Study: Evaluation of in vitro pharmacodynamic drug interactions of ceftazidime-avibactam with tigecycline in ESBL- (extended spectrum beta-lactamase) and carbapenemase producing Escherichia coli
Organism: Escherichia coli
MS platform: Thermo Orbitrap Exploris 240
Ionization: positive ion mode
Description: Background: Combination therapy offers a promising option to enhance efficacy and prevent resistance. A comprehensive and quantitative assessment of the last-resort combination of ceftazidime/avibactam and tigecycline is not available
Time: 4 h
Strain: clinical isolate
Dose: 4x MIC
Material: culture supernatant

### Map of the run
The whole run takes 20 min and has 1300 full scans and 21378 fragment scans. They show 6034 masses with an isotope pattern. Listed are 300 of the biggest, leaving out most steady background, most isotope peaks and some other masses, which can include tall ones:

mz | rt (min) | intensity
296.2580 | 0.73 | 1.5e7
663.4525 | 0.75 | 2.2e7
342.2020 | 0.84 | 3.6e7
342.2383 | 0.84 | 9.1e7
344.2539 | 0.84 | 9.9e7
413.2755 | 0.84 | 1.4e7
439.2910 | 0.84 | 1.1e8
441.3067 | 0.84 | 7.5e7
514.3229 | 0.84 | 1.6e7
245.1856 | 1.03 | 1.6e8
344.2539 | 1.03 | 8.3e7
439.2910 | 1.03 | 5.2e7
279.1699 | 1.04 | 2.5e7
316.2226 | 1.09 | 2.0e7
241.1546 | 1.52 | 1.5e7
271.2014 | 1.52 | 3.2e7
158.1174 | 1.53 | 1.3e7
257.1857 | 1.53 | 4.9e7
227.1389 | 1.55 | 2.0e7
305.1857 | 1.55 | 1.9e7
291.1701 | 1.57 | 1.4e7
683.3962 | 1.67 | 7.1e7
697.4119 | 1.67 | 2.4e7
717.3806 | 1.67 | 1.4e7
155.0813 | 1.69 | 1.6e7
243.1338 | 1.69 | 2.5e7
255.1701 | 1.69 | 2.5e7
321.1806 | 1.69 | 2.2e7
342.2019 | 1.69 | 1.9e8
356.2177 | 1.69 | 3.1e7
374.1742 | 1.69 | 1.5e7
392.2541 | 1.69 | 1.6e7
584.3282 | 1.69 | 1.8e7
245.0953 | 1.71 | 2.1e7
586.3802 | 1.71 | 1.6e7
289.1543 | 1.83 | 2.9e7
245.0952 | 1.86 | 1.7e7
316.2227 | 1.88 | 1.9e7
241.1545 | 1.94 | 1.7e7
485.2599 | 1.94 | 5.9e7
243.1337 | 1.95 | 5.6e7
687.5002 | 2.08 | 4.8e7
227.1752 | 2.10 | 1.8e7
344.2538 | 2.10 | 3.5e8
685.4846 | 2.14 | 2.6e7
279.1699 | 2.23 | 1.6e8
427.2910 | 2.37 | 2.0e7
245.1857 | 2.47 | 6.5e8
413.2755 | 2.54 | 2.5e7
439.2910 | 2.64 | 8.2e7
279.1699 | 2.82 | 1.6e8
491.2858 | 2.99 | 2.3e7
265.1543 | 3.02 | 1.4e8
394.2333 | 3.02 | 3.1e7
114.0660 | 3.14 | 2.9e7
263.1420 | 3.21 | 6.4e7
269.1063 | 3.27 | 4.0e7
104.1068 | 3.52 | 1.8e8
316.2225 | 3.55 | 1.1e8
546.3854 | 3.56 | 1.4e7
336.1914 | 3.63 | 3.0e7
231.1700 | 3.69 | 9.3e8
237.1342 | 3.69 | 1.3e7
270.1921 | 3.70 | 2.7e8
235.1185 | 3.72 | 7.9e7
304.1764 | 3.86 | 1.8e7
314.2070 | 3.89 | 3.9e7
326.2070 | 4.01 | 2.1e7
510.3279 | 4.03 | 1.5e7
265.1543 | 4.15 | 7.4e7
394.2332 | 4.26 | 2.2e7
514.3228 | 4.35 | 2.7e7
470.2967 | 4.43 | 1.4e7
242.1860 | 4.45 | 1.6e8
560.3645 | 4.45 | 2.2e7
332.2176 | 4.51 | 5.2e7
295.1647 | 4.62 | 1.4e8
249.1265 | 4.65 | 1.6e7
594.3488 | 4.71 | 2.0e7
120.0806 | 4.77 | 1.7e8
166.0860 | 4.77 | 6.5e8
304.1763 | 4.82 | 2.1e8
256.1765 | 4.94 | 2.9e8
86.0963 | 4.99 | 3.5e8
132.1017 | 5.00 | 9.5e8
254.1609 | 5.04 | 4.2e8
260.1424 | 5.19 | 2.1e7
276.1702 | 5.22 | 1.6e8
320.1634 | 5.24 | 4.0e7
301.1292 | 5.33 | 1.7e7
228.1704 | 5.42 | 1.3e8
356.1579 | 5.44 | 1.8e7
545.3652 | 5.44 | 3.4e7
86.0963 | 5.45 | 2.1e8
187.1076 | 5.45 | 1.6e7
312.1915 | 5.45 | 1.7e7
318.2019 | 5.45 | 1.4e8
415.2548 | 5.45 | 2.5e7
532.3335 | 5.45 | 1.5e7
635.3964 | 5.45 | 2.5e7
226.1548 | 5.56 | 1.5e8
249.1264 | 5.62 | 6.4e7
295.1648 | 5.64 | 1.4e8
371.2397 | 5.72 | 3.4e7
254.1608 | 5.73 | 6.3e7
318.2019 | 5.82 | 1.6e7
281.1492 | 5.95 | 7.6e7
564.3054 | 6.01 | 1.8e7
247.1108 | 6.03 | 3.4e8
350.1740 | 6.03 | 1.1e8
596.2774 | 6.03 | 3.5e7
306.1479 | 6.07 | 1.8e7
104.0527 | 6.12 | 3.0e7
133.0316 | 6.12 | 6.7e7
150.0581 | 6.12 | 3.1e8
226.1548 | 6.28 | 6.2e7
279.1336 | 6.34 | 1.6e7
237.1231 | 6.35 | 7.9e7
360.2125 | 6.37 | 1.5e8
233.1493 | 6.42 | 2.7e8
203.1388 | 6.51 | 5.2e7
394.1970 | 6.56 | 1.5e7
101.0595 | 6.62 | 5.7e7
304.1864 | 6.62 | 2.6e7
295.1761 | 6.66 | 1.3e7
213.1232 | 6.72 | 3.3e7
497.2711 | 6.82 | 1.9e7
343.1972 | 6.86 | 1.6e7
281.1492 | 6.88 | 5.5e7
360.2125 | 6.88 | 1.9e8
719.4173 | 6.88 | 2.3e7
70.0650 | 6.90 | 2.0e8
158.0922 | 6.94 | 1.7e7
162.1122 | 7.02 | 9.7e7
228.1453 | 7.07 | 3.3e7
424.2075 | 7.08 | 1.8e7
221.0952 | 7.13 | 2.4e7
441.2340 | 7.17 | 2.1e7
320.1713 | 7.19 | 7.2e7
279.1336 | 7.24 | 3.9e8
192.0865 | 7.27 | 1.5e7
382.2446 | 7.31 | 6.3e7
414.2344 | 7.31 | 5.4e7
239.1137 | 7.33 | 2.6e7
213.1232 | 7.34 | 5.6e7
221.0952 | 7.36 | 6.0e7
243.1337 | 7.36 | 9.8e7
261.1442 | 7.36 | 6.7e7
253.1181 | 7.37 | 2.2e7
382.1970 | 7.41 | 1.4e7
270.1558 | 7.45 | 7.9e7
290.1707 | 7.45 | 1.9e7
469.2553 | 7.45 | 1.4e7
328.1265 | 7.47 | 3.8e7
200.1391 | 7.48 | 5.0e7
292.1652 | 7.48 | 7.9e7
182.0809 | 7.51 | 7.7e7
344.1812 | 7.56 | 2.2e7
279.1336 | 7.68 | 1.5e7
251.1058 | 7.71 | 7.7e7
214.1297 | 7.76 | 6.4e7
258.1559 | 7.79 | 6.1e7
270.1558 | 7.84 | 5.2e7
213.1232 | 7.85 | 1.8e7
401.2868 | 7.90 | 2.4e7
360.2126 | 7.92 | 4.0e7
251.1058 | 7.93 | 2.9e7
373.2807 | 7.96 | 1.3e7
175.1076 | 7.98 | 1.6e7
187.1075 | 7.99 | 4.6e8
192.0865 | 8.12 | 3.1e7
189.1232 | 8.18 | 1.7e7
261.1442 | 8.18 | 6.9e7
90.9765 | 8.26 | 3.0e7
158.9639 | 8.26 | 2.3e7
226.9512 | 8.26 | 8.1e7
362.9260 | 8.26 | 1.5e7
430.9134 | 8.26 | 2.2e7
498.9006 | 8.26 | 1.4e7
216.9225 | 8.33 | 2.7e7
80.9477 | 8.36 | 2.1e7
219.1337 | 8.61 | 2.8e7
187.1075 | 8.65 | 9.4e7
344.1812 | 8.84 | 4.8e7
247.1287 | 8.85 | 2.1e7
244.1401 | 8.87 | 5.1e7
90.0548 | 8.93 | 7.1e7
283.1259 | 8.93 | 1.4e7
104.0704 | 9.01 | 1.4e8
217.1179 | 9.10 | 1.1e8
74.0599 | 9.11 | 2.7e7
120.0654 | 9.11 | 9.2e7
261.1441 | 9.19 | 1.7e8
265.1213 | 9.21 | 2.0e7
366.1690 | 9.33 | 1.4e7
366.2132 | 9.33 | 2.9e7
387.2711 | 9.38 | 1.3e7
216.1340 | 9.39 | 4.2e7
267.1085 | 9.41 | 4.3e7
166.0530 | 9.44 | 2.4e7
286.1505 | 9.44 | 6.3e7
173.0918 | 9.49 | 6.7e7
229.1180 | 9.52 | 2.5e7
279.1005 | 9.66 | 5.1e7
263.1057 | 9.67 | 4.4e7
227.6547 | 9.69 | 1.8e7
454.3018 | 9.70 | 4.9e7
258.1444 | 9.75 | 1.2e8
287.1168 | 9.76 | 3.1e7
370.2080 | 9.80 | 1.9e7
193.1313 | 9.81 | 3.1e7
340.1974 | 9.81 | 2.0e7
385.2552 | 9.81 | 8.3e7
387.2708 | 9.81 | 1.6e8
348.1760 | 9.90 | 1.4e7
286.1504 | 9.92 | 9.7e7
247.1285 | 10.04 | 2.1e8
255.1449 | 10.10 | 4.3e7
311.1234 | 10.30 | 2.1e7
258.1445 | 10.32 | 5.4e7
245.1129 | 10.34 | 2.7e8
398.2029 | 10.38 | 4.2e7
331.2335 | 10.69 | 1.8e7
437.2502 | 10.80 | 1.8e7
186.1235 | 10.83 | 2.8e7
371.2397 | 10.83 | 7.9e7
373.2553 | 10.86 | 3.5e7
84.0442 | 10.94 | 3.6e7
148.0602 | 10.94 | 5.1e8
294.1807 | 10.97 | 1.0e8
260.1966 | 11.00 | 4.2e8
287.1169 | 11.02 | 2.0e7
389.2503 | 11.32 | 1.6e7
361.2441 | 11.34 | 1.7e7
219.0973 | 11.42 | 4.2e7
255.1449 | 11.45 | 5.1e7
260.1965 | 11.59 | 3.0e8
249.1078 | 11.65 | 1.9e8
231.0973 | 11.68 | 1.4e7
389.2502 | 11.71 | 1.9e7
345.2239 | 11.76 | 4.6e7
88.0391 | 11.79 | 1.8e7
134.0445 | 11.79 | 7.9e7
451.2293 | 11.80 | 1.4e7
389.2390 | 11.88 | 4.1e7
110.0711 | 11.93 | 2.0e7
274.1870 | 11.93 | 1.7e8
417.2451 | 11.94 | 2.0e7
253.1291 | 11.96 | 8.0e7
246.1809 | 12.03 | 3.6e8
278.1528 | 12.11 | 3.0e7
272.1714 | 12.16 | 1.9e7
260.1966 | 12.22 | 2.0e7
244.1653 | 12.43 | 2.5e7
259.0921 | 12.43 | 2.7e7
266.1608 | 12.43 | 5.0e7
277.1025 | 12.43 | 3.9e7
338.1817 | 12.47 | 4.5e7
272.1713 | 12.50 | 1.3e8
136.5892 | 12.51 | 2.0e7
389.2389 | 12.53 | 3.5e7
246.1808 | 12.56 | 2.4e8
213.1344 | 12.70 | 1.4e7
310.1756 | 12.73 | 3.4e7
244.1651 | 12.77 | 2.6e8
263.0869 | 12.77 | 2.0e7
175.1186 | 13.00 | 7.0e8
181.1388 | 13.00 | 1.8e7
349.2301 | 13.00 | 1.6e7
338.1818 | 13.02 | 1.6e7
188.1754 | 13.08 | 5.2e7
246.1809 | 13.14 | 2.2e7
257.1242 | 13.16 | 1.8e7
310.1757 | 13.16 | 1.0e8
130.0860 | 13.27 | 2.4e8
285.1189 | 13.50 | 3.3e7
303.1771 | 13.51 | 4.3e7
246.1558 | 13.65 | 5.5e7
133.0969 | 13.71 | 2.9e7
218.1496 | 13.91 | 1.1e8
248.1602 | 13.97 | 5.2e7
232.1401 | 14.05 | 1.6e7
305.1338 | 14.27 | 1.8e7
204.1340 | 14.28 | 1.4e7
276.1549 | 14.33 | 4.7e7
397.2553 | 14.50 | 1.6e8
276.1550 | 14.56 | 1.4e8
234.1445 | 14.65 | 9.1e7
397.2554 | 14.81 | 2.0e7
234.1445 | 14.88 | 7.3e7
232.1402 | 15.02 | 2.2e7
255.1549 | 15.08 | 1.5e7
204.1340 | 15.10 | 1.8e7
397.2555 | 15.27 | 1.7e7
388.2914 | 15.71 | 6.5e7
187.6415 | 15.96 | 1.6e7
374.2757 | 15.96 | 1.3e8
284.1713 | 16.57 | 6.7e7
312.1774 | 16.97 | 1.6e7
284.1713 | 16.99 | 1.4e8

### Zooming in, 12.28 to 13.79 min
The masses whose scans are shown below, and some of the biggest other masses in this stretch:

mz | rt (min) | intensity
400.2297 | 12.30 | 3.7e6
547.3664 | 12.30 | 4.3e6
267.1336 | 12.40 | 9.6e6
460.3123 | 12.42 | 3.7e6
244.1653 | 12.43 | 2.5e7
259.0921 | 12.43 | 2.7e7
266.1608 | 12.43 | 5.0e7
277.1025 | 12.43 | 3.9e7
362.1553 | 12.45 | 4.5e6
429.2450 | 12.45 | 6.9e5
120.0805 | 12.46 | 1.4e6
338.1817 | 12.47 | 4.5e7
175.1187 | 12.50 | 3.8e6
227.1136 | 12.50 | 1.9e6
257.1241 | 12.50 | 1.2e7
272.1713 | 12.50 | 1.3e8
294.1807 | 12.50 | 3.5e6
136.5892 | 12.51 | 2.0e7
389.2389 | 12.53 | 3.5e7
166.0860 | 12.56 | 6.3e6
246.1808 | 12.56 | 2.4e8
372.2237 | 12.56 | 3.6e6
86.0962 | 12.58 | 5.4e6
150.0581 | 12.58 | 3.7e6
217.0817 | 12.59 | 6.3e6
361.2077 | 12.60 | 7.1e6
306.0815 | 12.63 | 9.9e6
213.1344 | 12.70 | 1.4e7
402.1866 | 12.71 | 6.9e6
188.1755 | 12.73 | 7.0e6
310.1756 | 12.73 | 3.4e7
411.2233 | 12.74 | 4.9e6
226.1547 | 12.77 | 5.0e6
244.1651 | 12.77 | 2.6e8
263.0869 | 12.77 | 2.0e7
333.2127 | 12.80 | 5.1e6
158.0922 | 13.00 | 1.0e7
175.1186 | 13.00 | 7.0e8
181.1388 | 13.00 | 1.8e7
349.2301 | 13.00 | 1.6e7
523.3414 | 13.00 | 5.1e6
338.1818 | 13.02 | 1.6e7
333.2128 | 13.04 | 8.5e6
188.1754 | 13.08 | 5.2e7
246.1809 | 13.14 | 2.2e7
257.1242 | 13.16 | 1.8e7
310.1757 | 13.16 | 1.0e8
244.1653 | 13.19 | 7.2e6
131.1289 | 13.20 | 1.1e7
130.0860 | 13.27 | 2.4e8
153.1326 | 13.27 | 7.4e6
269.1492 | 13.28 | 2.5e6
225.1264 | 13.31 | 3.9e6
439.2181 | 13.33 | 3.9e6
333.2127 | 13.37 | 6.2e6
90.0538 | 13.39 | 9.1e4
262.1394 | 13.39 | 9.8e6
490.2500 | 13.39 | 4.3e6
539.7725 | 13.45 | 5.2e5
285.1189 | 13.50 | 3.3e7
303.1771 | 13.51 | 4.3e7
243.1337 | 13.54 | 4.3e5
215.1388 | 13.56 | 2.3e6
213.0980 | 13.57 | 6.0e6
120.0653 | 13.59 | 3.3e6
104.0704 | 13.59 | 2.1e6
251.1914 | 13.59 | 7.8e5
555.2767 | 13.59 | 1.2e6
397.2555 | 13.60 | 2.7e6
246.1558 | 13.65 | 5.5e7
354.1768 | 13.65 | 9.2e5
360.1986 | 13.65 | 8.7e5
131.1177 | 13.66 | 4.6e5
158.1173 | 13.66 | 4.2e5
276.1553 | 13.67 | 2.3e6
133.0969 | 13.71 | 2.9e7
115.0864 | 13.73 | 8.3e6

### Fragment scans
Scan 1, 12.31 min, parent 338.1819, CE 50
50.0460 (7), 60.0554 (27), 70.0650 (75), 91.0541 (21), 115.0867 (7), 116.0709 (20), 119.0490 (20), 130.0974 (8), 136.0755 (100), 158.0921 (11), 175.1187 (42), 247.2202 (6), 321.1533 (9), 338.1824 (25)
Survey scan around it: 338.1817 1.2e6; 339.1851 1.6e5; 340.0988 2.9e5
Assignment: [M+H]+ of C15H23N5O4; probably Kyotorphin, N=C(N)NCCCC(NC(=O)C(N)Cc1ccc(O)cc1)C(=O)O or a near isomer. Likely class: Carboxylic acids and derivatives.
Fragment ions:
  70.0650 C4H8N+
  91.0541 C7H7+
  115.0867 C5H11N2O+
  116.0709 C5H10NO2+
  119.0490 C8H7O+
  130.0974 C5H12N3O+
  136.0755 C8H10NO+
  158.0921 C6H12N3O2+
  175.1187 C6H15N4O2+
  338.1824 C15H24N5O4+ (precursor)

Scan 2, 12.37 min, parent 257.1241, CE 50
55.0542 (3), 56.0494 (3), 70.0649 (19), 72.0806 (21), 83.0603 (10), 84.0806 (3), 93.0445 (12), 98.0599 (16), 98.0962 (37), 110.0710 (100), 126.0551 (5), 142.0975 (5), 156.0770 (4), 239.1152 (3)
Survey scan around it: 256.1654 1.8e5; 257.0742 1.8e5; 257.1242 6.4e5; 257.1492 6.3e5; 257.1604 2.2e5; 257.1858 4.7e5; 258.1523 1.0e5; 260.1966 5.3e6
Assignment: C10H17N4O4+; most likely C10H16N4O4 as [M+H]+. No structure assigned. Likely class: Carboxylic acids and derivatives.
Candidates for C10H16N4O4 [M+H]+, with the chance of each:
  Histidylthreonine, CC(O)C(NC(=O)C(N)Cc1c[nH]cn1)C(=O)O, p=42%
  Thr-His, CC(O)C(N)C(=O)NC(Cc1cnc[nH]1)C(=O)O, p=7%
  something else, p=51%
Fragment ions:
  70.0649 C4H8N+
  72.0806 C4H10N+
  83.0603 C4H7N2+
  93.0445 C5H5N2+
  98.0599 C5H8NO+
  98.0962 C6H12N+
  110.0710 C5H8N3+
  126.0551 C6H8NO2+
  142.0975 C6H12N3O+

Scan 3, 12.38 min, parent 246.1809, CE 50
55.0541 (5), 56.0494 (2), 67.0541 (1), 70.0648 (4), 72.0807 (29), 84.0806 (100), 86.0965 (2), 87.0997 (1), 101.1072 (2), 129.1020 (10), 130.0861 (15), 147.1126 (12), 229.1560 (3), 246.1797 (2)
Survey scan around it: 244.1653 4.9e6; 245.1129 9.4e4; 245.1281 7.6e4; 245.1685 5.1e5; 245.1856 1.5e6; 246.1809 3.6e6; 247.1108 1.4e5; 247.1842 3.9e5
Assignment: C11H24N3O3+; most likely C11H23N3O3 as [M+H]+. No structure assigned. Likely class: Carboxylic acids and derivatives.
Fragment ions:
  55.0541 C4H7+
  72.0807 C4H10N+
  84.0806 C5H10N+
  129.1020 C6H13N2O+
  130.0861 C6H12NO2+
  147.1126 C6H15N2O2+
  246.1797 C11H24N3O3+ (precursor)

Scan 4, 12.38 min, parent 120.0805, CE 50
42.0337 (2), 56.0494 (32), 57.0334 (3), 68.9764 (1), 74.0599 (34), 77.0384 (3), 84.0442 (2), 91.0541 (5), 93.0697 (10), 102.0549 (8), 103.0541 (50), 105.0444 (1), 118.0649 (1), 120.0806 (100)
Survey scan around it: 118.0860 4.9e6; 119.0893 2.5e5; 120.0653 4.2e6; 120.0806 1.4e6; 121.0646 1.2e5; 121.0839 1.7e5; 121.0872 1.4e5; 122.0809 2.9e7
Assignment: Composition C8H10N+; not identified further. Possibly formed in the source.
Fragment ions:
  56.0494 C3H6N+
  77.0384 C6H5+
  91.0541 C7H7+
  93.0697 C7H9+
  103.0541 C8H7+
  120.0806 C8H10N+ (precursor)

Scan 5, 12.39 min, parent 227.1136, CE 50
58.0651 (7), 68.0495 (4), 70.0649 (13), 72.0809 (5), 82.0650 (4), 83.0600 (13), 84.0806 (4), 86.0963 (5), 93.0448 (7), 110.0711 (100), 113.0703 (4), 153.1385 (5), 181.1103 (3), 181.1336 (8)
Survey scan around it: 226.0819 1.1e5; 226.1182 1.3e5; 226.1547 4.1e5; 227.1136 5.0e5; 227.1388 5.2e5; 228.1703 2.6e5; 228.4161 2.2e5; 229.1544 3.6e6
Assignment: C9H15N4O3+; most likely C9H14N4O3 as [M+H]+. No structure assigned. Likely class: Carboxylic acids and derivatives.
Candidates for C9H14N4O3 [M+H]+, with the chance of each:
  CC(NC(=O)C(N)Cc1cnc[nH]1)C(=O)O, p=12%
  Alanylhistidine, CC(N)C(=O)NC(Cc1cnc[nH]1)C(=O)O, p=3%
  something else, p=85%
Fragment ions:
  58.0651 C3H8N+
  70.0649 C4H8N+
  72.0809 C4H10N+
  83.0600 C4H7N2+
  84.0806 C5H10N+
  86.0963 C5H12N+
  93.0448 C5H5N2+
  110.0711 C5H8N3+

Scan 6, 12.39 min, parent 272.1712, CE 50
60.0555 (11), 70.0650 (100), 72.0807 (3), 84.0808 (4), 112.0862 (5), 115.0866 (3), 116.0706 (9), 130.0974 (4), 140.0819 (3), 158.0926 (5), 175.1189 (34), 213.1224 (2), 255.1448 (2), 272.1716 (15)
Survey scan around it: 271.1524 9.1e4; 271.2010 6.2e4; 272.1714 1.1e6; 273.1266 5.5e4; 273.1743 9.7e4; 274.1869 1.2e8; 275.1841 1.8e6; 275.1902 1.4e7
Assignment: C11H22N5O3+; most likely C11H21N5O3 as [M+H]+. No structure assigned. Likely class: Carboxylic acids and derivatives.
Candidates for C11H21N5O3 [M+H]+, with the chance of each:
  NC(N)=NCCCC(N)C(=O)N1CCCC1C(=O)O, p=40%
  Prolylarginine, N=C(N)NCCCC(NC(=O)C1CCCN1)C(=O)O, p=7%
  something else, p=53%
Fragment ions:
  70.0650 C4H8N+
  112.0862 C5H10N3+
  116.0706 C5H10NO2+
  158.0926 C6H12N3O2+
  175.1189 C6H15N4O2+
  272.1716 C11H22N5O3+ (precursor)

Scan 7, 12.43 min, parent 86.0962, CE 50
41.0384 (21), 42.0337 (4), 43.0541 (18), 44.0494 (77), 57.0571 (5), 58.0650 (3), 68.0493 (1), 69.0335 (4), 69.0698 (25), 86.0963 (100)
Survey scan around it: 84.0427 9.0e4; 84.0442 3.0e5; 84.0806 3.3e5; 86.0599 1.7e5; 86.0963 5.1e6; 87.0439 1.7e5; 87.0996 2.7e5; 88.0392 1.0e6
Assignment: Composition C5H12N+; not identified further. Possibly formed in the source.
Fragment ions:
  41.0384 C3H5+
  42.0337 C2H4N+
  43.0541 C3H7+
  44.0494 C2H6N+
  69.0698 C5H9+
  86.0963 C5H12N+ (precursor)

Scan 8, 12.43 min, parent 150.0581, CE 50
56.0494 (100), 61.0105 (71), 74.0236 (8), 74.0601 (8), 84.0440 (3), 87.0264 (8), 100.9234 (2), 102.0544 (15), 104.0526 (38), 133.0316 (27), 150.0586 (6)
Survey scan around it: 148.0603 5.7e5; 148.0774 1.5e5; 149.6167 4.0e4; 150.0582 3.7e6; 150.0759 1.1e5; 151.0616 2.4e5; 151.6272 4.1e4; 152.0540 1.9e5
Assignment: C5H11NO2S, seen as [M+H]+. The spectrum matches Methionine, CSCCC(N)C(=O)O (MSI level 2). Belongs to Organic acids and derivatives / Carboxylic acids and derivatives.
Fragment ions:
  56.0494 C3H6N+
  61.0105 C2H5S+
  74.0236 C2H4NO2+
  74.0601 C3H8NO+
  84.0440 C4H6NO+
  87.0264 C4H7S+
  102.0544 C4H8NO2+
  104.0526 C4H10NS+
  133.0316 C5H9O2S+
  150.0586 C5H12NO2S+ (precursor)

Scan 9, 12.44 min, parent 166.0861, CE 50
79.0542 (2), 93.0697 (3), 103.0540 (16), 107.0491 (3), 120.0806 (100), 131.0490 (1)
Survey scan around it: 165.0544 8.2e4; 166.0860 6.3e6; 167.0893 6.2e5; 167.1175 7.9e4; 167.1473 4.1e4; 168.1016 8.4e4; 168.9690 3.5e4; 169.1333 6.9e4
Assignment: Neutral formula C9H11NO2 ([M+H]+); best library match Phenylalanine, SMILES NC(Cc1ccccc1)C(=O)O. (Organic acids and derivatives / Carboxylic acids and derivatives).
Fragment ions:
  79.0542 C6H7+
  93.0697 C7H9+
  103.0540 C8H7+
  107.0491 C7H7O+
  120.0806 C8H10N+
  131.0490 C9H7O+

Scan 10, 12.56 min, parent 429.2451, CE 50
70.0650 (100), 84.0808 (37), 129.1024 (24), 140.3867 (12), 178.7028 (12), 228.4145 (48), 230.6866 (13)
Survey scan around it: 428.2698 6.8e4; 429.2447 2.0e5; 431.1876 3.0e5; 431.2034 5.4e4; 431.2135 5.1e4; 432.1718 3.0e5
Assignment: C18H33N6O6+; most likely C18H32N6O6 as [M+H]+. No structure assigned. Likely class: Polypeptides. This scan alone may not settle the call.
Fragment ions:
  70.0650 C4H8N+
  84.0808 C5H10N+
  129.1024 C6H13N2O+

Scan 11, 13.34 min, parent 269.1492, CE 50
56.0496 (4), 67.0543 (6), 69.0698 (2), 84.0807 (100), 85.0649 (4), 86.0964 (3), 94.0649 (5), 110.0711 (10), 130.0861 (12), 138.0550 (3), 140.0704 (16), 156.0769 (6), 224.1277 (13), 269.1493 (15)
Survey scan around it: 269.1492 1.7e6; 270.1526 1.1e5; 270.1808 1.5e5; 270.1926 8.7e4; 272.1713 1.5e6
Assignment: Best ion formula, uncertain: C13H21N2O4+. Likely class: Carboxylic acids and derivatives.
Fragment ions:
  67.0543 C5H7+
  84.0807 C5H10N+
  94.0649 C6H8N+
  130.0861 C6H12NO2+
  140.0704 C7H10NO2+
  224.1277 C12H18NO3+
  269.1493 C13H21N2O4+ (precursor)

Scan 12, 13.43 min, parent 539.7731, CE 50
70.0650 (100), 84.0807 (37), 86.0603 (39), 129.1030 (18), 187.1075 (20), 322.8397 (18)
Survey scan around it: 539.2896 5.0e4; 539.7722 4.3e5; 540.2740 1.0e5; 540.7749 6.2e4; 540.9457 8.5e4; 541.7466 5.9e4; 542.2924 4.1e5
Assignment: Small ions: 86.0603 C4H8NO+, 84.0807 C5H10N+, 70.0650 C4H8N+.

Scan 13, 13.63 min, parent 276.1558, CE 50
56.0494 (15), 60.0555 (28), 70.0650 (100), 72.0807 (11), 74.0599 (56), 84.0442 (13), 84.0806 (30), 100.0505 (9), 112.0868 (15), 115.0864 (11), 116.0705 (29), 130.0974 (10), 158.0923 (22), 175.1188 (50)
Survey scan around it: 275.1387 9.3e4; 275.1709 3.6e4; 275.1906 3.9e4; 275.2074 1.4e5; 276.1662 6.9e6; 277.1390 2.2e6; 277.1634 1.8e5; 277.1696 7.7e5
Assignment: Best ion formula, uncertain: C11H22N3O5+. The spectrum may be mixed.
Fragment ions:
  56.0494 C3H6N+
  70.0650 C4H8N+
  72.0807 C4H10N+
  74.0599 C3H8NO+
  84.0442 C4H6NO+
  84.0806 C5H10N+
  100.0505 C3H6N3O+
  112.0868 C5H10N3+
  115.0864 C5H11N2O+
  116.0705 C5H10NO2+
  130.0974 C5H12N3O+
  158.0923 C6H12N3O2+

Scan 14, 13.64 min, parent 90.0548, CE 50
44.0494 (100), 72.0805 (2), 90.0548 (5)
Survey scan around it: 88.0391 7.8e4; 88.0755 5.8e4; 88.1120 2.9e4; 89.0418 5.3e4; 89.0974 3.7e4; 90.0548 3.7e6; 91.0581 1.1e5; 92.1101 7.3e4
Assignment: [M+H]+ of C3H7NO2; best candidate, uncertain: Alanine, CC(N)C(=O)O. Likely class: Carboxylic acids and derivatives.
Candidates for C3H7NO2 [M+H]+, with the chance of each:
  Alanine, CC(N)C(=O)O, p=51%
  Sarcosine, CNCC(=O)O, p=13%
  something else, p=36%
Fragment ions:
  44.0494 C2H6N+
  90.0548 C3H8NO2+ (precursor)

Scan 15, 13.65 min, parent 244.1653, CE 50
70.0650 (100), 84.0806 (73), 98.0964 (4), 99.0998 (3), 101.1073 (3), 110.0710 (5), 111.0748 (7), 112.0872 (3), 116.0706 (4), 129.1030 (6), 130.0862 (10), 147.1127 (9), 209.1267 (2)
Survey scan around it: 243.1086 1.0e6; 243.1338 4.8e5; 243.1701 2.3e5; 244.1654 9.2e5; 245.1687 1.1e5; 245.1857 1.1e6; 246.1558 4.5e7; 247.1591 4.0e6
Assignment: Tentatively Lysylproline, NCCCCC(N)C(=O)N1CCCC1C(=O)O or a related isomer (C11H21N3O3, [M+H]+). Likely class: Carboxylic acids and derivatives.
Candidates for C11H21N3O3 [M+H]+, with the chance of each:
  Lysylproline, NCCCCC(N)C(=O)N1CCCC1C(=O)O, p=17%
  prolyllysine, NCCCCC(NC(=O)C1CCCN1)C(=O)O, p=14%
  something else, p=69%
Fragment ions:
  70.0650 C4H8N+
  84.0806 C5H10N+
  98.0964 C6H12N+
  110.0710 C5H8N3+
  129.1030 C6H13N2O+
  130.0862 C6H12NO2+
  147.1127 C6H15N2O2+

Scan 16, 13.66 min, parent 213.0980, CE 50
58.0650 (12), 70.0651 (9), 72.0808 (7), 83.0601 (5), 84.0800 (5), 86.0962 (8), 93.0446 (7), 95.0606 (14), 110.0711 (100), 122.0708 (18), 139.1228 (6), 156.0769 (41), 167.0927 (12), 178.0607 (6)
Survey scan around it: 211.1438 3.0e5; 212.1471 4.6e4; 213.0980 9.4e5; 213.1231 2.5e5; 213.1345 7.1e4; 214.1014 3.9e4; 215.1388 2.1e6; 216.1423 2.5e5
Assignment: [M+H]+ of C8H12N4O3; probably Gly-his, NCC(=O)NC(Cc1cnc[nH]1)C(=O)O or a near isomer. Likely class: Carboxylic acids and derivatives.
Fragment ions:
  58.0650 C3H8N+
  70.0651 C4H8N+
  72.0808 C4H10N+
  83.0601 C4H7N2+
  84.0800 C5H10N+
  86.0962 C5H12N+
  93.0446 C5H5N2+
  95.0606 C5H7N2+
  110.0711 C5H8N3+
  122.0708 C6H8N3+
  156.0769 C6H10N3O2+
  167.0927 C7H11N4O+
  178.0607 C8H8N3O2+

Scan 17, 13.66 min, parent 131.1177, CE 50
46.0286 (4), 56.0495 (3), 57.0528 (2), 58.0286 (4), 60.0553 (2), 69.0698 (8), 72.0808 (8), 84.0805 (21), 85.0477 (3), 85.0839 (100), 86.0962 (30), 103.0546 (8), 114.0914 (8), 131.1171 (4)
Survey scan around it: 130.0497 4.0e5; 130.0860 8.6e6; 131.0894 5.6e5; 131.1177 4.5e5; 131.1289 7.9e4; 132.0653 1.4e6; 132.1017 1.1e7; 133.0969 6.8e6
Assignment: Composition C6H15N2O+; not identified further. Some main peaks are unassigned, so the spectrum may be mixed. The spectrum may be mixed.

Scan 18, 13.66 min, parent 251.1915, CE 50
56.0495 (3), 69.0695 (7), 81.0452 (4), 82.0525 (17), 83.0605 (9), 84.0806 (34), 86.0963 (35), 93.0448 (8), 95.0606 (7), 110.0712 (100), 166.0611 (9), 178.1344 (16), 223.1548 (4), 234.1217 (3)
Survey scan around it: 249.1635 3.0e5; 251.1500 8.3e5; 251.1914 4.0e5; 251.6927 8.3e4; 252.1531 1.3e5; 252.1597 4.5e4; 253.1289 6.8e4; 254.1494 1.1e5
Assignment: Small ions: 86.0963 C5H12N+. The spectrum may be mixed.

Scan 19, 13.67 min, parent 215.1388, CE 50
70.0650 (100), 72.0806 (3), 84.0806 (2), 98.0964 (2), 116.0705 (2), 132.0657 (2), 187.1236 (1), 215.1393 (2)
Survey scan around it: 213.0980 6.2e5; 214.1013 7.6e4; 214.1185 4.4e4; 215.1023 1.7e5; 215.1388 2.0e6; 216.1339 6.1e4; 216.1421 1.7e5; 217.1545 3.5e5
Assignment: [M+H]+ of C10H18N2O3; probably H-Pro-Val-OH, CC(C)C(NC(=O)C1CCCN1)C(=O)O or a near isomer. Likely class: Carboxylic acids and derivatives.
Fragment ions:
  70.0650 C4H8N+
  215.1393 C10H19N2O3+ (precursor)

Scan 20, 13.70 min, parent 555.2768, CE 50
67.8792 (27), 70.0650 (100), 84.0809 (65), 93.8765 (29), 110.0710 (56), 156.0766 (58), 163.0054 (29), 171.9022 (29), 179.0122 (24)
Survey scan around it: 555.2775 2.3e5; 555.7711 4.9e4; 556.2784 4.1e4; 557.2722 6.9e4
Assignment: Small ions: 156.0766 C6H10N3O2+, 110.0710 C5H8N3+, 84.0809 C5H10N+, 70.0650 C4H8N+.

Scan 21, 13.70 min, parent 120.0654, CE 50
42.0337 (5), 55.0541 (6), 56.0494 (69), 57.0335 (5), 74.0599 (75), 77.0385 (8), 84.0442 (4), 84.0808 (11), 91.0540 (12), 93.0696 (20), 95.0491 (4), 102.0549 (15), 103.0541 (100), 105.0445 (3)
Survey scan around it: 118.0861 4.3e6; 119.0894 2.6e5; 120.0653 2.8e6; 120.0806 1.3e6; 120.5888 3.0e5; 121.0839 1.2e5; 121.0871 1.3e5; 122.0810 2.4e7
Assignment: Composition C4H10NO3+; not identified further. Likely class: Carboxylic acids and derivatives.
Fragment ions:
  42.0337 C2H4N+
  56.0494 C3H6N+
  57.0335 C3H5O+
  74.0599 C3H8NO+
  102.0549 C4H8NO2+

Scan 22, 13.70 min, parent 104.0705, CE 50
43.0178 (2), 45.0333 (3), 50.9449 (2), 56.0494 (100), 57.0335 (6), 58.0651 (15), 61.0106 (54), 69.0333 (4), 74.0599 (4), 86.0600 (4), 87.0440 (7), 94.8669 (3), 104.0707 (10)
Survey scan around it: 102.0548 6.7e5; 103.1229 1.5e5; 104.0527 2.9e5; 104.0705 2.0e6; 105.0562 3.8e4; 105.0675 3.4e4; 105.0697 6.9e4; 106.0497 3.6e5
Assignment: C4H10NO2+; most likely C4H9NO2 as [M+H]+. No structure assigned.
Candidates for C4H9NO2 [M+H]+, with the chance of each:
  (3-aminooxetan-3-yl)methanol, NC1(CO)COC1, p=11%
  something else, p=89%
Fragment ions:
  56.0494 C3H6N+
  57.0335 C3H5O+
  58.0651 C3H8N+
  74.0599 C3H8NO+
  87.0440 C4H7O2+
  104.0707 C4H10NO2+ (precursor)

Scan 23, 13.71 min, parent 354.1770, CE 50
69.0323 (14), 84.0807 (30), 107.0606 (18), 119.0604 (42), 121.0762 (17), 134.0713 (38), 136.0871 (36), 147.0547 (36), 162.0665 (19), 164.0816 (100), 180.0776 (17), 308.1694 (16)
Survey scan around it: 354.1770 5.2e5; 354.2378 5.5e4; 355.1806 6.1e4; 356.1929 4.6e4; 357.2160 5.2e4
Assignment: C15H24N5O5+; most likely C15H23N5O5 as [M+H]+. No structure assigned.
Fragment ions:
  84.0807 C5H10N+
  107.0606 C6H7N2+
  119.0604 C7H7N2+
  121.0762 C7H9N2+
  134.0713 C7H8N3+
  136.0871 C7H10N3+
  147.0547 C8H7N2O+
  162.0665 C8H8N3O+
  164.0816 C8H10N3O+
  180.0776 C10H12O3+•

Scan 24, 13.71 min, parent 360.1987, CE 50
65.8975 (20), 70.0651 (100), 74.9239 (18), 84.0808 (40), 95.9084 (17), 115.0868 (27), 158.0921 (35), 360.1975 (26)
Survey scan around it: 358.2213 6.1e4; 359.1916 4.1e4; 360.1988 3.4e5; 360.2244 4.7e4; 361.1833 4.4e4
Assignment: C13H26N7O5+; most likely C13H25N7O5 as [M+H]+. No structure assigned. Likely class: Polypeptides. This scan alone may not settle the call.
Fragment ions:
  70.0651 C4H8N+
  84.0808 C5H10N+
  115.0868 C5H11N2O+
  158.0921 C6H12N3O2+
  360.1975 C13H26N7O5+ (precursor)

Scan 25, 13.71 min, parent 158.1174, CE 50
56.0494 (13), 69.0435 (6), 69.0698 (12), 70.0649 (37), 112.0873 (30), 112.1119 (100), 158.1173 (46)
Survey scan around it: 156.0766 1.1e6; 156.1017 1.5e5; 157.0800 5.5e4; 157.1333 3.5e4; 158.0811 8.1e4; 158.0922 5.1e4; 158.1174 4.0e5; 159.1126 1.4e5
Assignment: C8H16NO2+; most likely C8H15NO2 as [M+H]+. No structure assigned. Likely class: Carboxylic acids and derivatives.
Candidates for C8H15NO2 [M+H]+, with the chance of each:
  2-(ethenylamino)-4-methylpentanoic acid, C=CNC(CC(C)C)C(=O)O, p=18%
  2-methyl-4-(2-methylpropyl)-1,3-oxazolidin-5-one, CC(C)CC1NC(C)OC1=O, p=9%
  2-(pentylideneamino)propanoic acid, CCCCC=NC(C)C(=O)O, p=6%
  C=CNC(C(=O)O)C(C)CC (in silico), p=5%
  something else, p=62%
Fragment ions:
  56.0494 C3H6N+
  69.0698 C5H9+
  70.0649 C4H8N+
  112.1119 C7H14N+
  158.1173 C8H16NO2+ (precursor)

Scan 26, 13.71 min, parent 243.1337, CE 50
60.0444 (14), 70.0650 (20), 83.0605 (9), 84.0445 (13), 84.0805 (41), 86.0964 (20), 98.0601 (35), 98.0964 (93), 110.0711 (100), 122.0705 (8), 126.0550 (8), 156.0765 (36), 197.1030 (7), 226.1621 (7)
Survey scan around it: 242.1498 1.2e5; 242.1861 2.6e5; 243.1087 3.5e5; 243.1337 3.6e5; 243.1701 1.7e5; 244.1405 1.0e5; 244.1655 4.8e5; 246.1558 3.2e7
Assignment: Composition C11H19N2O4+; not identified further. This scan alone may not settle the call. The spectrum may be mixed.
Fragment ions:
  60.0444 C2H6NO+
  70.0650 C4H8N+
  83.0605 C4H7N2+
  84.0445 C4H6NO+
  84.0805 C5H10N+
  86.0964 C5H12N+
  98.0601 C5H8NO+
  98.0964 C6H12N+
  126.0550 C6H8NO2+

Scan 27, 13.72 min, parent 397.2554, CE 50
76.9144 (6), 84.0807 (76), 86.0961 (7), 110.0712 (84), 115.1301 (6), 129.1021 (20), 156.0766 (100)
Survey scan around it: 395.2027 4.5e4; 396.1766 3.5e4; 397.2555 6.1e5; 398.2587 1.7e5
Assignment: Tentatively CC(C)CC(NC(=O)C(N)CCCCN)C(=O)NC(Cc1cnc[nH]1)C(=O)O or a related isomer (C18H32N6O4, [M+H]+). Likely class: Polypeptides.
Candidates for C18H32N6O4 [M+H]+, with the chance of each:
  CC(C)CC(NC(=O)C(N)CCCCN)C(=O)NC(Cc1cnc[nH]1)C(=O)O, p=7%
  CCC(C)C(NC(=O)C(N)CCCCN)C(=O)NC(Cc1cnc[nH]1)C(=O)O, p=7%
  something else, p=86%
Fragment ions:
  84.0807 C5H10N+
  86.0961 C5H12N+
  110.0712 C5H8N3+
  129.1021 C6H13N2O+
  156.0766 C6H10N3O2+

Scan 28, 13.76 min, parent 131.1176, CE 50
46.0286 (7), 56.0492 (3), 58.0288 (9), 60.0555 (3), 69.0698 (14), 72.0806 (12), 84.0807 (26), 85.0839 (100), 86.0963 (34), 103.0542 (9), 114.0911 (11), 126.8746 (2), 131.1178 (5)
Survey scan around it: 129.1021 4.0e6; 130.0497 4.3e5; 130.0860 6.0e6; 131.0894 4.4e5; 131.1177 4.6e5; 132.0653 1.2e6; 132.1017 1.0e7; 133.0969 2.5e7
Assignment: Composition C6H15N2O+; not identified further. The spectrum may be mixed.

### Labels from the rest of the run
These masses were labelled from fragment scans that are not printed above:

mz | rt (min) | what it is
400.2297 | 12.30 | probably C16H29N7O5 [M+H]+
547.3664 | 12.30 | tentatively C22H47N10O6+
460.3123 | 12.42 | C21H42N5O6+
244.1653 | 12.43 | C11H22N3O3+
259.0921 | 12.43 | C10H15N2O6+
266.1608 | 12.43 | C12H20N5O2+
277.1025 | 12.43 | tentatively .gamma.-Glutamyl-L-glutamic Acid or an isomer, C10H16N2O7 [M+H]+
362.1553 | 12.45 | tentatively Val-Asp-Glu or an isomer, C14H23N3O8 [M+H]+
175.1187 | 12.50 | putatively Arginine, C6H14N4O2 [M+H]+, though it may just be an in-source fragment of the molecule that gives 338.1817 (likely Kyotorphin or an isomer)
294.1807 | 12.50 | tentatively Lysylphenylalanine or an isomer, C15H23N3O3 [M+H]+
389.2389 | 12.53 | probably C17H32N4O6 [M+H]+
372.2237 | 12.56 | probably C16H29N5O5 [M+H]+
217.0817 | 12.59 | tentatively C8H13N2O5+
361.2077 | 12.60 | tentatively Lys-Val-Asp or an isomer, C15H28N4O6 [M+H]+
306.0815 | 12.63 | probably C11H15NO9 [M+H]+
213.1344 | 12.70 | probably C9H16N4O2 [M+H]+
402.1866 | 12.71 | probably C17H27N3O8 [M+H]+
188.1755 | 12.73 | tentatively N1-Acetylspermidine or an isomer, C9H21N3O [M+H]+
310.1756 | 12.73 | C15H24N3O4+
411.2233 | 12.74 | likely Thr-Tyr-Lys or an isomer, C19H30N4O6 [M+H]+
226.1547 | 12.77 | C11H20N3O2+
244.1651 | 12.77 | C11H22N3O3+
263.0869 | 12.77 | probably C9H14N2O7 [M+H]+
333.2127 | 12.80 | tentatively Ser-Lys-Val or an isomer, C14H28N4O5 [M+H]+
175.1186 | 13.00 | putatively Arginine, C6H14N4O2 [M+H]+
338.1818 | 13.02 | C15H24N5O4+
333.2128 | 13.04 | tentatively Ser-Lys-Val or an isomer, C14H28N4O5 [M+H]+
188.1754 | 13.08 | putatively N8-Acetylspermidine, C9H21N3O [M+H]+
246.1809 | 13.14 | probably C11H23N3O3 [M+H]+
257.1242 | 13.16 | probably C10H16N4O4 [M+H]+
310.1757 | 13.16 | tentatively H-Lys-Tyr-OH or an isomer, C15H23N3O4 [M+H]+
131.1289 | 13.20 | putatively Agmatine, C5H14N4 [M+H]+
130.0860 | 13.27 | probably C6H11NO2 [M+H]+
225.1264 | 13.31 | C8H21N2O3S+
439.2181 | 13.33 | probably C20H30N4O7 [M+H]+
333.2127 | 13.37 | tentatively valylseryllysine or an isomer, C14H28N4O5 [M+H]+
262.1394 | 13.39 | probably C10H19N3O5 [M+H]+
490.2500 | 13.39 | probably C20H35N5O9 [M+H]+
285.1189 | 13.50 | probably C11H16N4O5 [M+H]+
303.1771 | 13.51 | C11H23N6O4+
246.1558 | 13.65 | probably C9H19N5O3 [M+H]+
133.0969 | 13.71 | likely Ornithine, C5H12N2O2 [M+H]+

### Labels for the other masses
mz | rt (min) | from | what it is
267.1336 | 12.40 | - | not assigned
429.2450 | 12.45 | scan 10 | probably C18H32N6O6 [M+H]+
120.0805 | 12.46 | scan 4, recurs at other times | C8H10N+ (perhaps background, or a peak's tail)
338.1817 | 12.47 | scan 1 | likely Kyotorphin or an isomer, C15H23N5O4 [M+H]+
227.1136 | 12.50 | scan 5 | probably C9H14N4O3 [M+H]+
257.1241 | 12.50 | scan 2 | probably C10H16N4O4 [M+H]+
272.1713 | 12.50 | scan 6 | probably C11H21N5O3 [M+H]+
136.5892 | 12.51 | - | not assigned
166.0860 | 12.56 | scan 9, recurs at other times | putatively Phenylalanine, C9H11NO2 [M+H]+ (perhaps background, or a peak's tail)
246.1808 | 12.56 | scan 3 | probably C11H23N3O3 [M+H]+
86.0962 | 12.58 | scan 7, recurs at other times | C5H12N+ (perhaps background, or a peak's tail)
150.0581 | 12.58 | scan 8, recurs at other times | putatively Methionine, C5H11NO2S [M+H]+ (perhaps background, or a peak's tail)
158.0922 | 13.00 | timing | probably [M+H-NH3]+ of the molecule that gives 175.1186 (putatively Arginine)
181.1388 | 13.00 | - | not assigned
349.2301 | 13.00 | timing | probably [2M+H]+ of the molecule that gives 175.1186 (putatively Arginine)
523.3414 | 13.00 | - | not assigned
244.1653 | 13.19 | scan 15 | tentatively Lysylproline or an isomer, C11H21N3O3 [M+H]+
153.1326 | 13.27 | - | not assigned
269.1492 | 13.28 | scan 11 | tentatively C13H21N2O4+
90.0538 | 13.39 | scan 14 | tentatively Alanine, C3H7NO2 [M+H]+
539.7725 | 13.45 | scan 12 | not assigned
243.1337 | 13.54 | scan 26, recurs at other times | probably C11H19N2O4+ (the spectrum may be mixed) (perhaps background, or a peak's tail)
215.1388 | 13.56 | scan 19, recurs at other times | likely H-Pro-Val-OH or an isomer, C10H18N2O3 [M+H]+ (perhaps background, or a peak's tail)
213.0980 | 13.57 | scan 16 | likely Gly-his or an isomer, C8H12N4O3 [M+H]+
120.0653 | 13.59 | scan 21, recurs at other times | C4H10NO3+ (perhaps background, or a peak's tail)
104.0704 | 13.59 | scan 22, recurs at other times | probably C4H9NO2 [M+H]+ (perhaps background, or a peak's tail)
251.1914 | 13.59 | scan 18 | not assigned
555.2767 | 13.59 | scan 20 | not assigned
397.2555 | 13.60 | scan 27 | tentatively CC(C)CC(NC(=O)C(N)CCCCN)C(=O)NC(Cc1cnc[nH]1)C(=O)O or an isomer, C18H32N6O4 [M+H]+
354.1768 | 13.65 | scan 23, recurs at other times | probably C15H23N5O5 [M+H]+ (perhaps background, or a peak's tail)
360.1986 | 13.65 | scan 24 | probably C13H25N7O5 [M+H]+
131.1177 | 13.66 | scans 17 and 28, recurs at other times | probably C6H15N2O+ (the spectrum may be mixed) (perhaps background, or a peak's tail)
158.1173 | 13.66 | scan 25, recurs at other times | probably C8H15NO2 [M+H]+ (perhaps background, or a peak's tail)
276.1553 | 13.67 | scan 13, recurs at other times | tentatively C11H22N3O5+ (the spectrum may be mixed) (perhaps background, or a peak's tail)
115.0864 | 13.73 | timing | probably [M+H-H2O]+ of the molecule that gives 133.0969 (likely Ornithine)

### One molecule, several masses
- At 13.00 min, 3 masses probably come from one molecule, putatively Arginine (C6H14N4O2): 175.1186 [M+H]+, 349.2301 [2M+H]+ and 158.0922 [M+H-NH3]+.
- At 13.71 min, 2 masses probably come from one molecule, likely Ornithine (C5H12N2O2): 133.0969 [M+H]+ and 115.0864 [M+H-H2O]+.